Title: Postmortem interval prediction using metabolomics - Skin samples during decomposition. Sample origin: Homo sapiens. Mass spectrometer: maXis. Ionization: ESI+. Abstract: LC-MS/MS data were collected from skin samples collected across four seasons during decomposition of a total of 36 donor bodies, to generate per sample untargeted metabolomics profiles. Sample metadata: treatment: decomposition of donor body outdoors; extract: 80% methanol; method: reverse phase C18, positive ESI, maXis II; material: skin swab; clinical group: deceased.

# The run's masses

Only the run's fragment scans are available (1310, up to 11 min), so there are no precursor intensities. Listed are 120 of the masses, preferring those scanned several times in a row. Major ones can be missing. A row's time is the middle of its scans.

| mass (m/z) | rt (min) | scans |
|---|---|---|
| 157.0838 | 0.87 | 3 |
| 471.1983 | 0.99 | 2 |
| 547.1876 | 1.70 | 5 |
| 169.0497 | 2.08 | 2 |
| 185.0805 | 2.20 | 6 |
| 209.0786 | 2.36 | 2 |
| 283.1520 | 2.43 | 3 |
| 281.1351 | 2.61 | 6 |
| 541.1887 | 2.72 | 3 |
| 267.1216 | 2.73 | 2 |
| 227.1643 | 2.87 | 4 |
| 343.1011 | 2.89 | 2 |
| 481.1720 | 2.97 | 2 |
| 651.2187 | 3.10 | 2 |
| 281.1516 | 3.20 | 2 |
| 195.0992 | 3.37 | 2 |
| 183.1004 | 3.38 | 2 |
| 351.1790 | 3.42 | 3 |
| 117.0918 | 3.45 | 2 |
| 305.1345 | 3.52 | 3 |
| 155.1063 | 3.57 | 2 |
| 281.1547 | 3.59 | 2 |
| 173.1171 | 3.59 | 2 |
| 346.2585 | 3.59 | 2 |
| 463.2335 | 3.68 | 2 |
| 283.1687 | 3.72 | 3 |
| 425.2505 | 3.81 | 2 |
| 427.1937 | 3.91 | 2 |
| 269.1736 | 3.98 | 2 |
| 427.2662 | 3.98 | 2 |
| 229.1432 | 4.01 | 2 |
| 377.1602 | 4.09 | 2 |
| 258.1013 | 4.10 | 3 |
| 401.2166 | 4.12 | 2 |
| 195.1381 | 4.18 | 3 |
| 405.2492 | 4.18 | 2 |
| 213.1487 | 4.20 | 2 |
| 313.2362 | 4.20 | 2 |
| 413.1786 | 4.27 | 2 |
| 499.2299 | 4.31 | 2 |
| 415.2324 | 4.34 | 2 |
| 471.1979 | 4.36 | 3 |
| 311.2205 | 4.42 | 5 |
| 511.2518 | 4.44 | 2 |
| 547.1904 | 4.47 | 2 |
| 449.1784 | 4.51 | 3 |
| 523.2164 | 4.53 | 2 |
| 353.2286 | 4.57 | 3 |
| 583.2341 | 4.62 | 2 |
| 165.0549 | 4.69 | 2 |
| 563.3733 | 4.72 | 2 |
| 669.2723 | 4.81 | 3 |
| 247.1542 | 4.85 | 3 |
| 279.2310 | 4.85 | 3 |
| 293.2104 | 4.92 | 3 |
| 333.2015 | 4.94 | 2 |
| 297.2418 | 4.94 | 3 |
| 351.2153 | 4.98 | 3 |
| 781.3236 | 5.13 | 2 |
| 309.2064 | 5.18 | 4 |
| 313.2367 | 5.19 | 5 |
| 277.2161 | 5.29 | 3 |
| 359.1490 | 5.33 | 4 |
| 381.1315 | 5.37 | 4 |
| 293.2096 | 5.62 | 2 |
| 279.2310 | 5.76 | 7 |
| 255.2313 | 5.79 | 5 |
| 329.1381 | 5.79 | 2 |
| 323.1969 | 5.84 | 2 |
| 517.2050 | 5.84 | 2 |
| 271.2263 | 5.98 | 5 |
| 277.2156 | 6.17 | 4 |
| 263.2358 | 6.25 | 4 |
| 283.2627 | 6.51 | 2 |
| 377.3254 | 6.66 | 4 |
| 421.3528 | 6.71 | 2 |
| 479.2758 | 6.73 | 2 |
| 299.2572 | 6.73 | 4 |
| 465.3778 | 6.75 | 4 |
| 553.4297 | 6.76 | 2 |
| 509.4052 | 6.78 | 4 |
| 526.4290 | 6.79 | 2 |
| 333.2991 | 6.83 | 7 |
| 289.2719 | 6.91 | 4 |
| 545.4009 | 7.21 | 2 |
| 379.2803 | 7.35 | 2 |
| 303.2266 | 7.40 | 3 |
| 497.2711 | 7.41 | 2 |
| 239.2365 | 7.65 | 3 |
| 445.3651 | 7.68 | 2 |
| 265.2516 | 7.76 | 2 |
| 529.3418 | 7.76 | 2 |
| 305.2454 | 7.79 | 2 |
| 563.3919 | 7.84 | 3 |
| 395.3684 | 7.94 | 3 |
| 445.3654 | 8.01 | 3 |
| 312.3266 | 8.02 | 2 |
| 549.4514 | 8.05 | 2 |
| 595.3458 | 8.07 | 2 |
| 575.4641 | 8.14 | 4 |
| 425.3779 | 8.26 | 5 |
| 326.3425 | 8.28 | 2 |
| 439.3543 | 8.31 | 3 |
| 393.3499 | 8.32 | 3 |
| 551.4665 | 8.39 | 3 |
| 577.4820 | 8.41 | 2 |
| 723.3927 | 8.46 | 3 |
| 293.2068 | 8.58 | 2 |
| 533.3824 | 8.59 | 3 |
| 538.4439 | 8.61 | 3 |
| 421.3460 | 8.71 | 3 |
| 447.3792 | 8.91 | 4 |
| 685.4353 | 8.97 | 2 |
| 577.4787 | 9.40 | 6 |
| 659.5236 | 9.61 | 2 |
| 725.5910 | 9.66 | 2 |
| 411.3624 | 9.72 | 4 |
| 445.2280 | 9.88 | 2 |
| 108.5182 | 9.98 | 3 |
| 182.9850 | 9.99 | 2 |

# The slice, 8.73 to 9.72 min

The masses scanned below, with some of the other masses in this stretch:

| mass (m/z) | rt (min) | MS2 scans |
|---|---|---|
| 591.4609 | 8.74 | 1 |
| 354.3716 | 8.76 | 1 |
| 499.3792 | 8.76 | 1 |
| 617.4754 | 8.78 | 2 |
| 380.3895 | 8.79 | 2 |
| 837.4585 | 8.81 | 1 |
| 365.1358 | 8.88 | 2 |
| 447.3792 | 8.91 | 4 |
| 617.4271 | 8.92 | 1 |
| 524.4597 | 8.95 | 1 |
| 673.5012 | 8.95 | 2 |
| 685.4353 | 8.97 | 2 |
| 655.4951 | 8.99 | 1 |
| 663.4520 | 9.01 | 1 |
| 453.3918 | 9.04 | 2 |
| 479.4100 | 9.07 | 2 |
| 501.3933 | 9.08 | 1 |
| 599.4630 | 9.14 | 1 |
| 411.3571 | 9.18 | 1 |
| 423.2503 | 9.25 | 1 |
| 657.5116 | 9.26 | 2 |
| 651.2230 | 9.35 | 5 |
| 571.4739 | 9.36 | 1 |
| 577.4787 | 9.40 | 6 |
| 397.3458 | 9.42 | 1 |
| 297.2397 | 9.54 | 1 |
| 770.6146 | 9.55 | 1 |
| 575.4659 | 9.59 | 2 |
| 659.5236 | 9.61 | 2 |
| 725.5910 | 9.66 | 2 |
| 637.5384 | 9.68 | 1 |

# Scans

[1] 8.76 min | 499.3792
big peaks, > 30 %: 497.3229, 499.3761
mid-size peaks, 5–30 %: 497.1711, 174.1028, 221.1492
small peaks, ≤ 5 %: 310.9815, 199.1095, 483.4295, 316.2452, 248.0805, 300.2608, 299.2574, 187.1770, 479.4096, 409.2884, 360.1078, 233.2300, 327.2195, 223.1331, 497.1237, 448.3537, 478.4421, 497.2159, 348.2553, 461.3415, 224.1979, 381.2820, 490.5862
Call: Tentative composition C30H52NaO4+. Another ion of the same compound would help confirm this.

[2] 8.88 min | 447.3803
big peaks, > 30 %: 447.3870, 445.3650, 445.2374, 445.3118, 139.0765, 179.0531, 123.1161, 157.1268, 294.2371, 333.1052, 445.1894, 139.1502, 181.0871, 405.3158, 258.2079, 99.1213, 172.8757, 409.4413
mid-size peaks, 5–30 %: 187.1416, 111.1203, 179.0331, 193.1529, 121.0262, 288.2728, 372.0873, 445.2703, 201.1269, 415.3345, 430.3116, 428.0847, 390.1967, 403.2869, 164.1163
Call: Tentative composition C29H51O3+. This scan alone may not settle the call. Much of the strong signal is not assigned to this ion.

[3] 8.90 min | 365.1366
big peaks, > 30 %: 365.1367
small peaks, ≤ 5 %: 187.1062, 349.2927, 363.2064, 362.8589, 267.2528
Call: The ion is C20H22NaO5+. Another ion of the same compound would help confirm this.

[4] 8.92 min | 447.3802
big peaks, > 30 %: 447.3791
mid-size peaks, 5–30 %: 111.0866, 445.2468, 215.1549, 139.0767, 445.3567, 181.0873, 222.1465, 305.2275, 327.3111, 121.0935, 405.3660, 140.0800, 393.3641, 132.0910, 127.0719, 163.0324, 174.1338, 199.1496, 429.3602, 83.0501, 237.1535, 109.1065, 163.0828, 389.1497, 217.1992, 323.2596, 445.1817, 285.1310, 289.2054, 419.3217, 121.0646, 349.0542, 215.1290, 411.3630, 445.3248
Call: Mass differences fit 2 H2O to 411.3630.

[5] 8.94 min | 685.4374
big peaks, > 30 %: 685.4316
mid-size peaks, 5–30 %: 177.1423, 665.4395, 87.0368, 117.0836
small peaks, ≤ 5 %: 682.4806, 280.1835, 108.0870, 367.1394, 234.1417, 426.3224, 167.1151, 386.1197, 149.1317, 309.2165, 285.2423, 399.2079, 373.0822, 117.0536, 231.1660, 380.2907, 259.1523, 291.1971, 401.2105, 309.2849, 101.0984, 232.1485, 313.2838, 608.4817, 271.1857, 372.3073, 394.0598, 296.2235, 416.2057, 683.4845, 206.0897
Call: Tentative composition C42H63NaO4P+. Another ion of the same compound would help confirm this.

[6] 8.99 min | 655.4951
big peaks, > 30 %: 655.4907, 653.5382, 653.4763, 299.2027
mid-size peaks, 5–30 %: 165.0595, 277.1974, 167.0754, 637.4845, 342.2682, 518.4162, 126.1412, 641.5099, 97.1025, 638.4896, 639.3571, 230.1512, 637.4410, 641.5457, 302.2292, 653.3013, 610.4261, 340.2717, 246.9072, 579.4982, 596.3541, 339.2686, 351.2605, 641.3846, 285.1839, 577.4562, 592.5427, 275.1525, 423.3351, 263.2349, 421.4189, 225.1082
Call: Mass differences fit H2O to 637.4845. Fragments with one fitting formula: 97.1025 C7H13+.

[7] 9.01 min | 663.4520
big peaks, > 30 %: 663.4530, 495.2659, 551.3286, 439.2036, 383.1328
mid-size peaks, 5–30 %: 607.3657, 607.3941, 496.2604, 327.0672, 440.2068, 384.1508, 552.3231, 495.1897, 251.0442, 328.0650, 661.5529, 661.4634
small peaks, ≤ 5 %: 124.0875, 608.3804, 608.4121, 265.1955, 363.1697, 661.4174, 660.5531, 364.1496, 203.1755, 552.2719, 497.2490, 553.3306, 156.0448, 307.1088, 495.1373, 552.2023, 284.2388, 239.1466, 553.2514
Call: [M+H]+ of C42H63O4P, probably Tris(2,4-di-tert-butylphenyl)phosphate, CC(C)(C)c1ccc(OP(=O)(Oc2ccc(C(C)(C)C)cc2C(C)(C)C)Oc2ccc(C(C)(C)C)cc2C(C)(C)C)c(C(C)(C)C)c1. (p = 0.81).
Annotated peaks:
- 663.4530 = C42H64O4P+ precursor
- 607.3941 = C38H56O4P+ loss of C4H8
- 551.3286 = C34H48O4P+
- 495.2659 = C30H40O4P+
- 439.2036 = C26H32O4P+
- 363.1697 = C20H28O4P+
- 251.0442 = C12H12O4P+
Candidates for C42H63O4P [M+H]+, with the chance of each:
- Tris(2,4-di-tert-butylphenyl)phosphate, CC(C)(C)c1ccc(OP(=O)(Oc2ccc(C(C)(C)C)cc2C(C)(C)C)Oc2ccc(C(C)(C)C)cc2C(C)(C)C)c(C(C)(C)C)c1 0.81
- none of these 0.19

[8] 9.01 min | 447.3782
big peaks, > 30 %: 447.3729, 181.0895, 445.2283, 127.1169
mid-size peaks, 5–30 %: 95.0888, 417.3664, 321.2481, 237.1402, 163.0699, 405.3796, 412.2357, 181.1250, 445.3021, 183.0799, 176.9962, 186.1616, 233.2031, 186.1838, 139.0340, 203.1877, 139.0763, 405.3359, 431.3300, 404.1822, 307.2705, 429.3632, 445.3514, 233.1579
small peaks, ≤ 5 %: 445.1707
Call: Mass differences fit CH2O to 417.3664, C3H6 to 405.3359.

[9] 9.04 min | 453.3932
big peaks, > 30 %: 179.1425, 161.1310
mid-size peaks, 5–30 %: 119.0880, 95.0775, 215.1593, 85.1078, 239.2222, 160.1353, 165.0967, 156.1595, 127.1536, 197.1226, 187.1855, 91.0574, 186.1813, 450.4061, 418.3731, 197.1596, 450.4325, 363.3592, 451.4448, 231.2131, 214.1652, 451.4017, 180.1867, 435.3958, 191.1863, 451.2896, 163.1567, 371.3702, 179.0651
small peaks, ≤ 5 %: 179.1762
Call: Tentative composition C28H53O4+. Much of the strong signal is not assigned to this ion.

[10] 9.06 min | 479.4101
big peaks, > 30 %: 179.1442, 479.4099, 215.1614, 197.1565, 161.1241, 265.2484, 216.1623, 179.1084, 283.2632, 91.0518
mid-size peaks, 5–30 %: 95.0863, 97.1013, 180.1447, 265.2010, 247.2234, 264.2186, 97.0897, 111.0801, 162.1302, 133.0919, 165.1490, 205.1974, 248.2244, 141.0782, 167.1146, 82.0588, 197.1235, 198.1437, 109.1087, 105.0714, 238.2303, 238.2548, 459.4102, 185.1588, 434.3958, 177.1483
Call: Tentative composition C30H55O4+. This scan alone may not settle the call. Much of the strong signal is not assigned to this ion.

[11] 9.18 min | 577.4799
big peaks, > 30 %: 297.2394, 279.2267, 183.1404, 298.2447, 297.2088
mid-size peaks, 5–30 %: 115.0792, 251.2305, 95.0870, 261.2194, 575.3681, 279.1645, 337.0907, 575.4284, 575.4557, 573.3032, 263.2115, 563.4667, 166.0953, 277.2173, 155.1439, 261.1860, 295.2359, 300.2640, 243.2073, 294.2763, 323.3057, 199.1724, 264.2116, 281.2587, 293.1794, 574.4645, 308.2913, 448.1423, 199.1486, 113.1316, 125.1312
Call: Tentative composition C36H65O5+. This scan alone may not settle the call. Much of the strong signal is not assigned to this ion.

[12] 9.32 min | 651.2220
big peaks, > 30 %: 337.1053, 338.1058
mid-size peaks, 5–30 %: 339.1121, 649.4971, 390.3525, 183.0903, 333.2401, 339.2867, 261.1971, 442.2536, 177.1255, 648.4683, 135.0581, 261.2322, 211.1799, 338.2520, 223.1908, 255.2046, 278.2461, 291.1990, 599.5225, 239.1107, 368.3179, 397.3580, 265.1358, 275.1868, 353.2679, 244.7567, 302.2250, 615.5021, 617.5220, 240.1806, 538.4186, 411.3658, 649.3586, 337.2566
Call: The ion is C36H36NaO10+. This scan alone may not settle the call. (p = 0.92).
Annotated peaks:
- 239.1107 = C9H19O7+

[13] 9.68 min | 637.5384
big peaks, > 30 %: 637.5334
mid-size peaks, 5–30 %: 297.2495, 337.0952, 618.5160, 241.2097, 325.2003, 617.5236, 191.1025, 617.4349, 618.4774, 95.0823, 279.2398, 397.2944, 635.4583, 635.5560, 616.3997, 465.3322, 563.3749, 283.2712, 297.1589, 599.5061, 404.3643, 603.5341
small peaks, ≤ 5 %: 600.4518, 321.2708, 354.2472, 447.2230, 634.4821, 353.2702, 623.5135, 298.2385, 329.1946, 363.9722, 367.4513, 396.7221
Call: Tentative composition C39H73O6+. Another ion of the same compound would help confirm this.

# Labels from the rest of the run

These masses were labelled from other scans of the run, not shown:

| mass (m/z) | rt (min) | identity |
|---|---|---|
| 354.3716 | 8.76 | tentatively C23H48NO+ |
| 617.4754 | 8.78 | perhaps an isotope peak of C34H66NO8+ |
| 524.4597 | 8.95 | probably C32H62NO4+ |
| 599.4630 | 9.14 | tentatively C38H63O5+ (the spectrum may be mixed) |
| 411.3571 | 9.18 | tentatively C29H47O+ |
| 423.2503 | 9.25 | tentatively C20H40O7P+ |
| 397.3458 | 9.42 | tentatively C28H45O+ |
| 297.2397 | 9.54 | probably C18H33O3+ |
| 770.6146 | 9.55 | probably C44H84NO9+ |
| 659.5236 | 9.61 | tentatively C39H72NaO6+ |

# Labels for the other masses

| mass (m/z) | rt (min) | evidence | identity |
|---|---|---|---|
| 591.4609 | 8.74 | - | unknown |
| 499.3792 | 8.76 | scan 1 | tentatively C30H52NaO4+ |
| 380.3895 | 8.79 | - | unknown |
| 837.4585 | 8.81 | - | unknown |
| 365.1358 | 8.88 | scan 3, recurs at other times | probably C20H22NaO5+ (perhaps background, or a peak's tail) |
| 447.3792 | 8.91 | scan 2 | tentatively C29H51O3+ (the spectrum may be mixed) |
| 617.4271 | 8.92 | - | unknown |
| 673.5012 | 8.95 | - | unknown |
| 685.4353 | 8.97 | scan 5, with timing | probably [M+Na]+ of the molecule that gives 663.4520 (likely Tris(2,4-di-tert-butylphenyl)phosphate), usually a lab contaminant |
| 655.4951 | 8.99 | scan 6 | unknown |
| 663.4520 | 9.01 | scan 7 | likely Tris(2,4-di-tert-butylphenyl)phosphate, C42H63O4P [M+H]+, usually a lab contaminant |
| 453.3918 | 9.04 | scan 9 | tentatively C28H53O4+ (the spectrum may be mixed) |
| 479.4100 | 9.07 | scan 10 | tentatively C30H55O4+ (the spectrum may be mixed) |
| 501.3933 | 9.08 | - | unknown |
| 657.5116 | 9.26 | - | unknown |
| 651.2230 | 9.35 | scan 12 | probably C36H36NaO10+ |
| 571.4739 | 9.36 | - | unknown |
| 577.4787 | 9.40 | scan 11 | tentatively C36H65O5+ (the spectrum may be mixed) |
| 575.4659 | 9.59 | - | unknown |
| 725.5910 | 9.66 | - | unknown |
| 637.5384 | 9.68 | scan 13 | tentatively C39H73O6+ |

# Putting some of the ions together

- At 9.01 min, 2 masses probably come from one molecule, likely Tris(2,4-di-tert-butylphenyl)phosphate (C42H63O4P), usually a lab contaminant: 663.4520 [M+H]+ and 685.4353 [M+Na]+.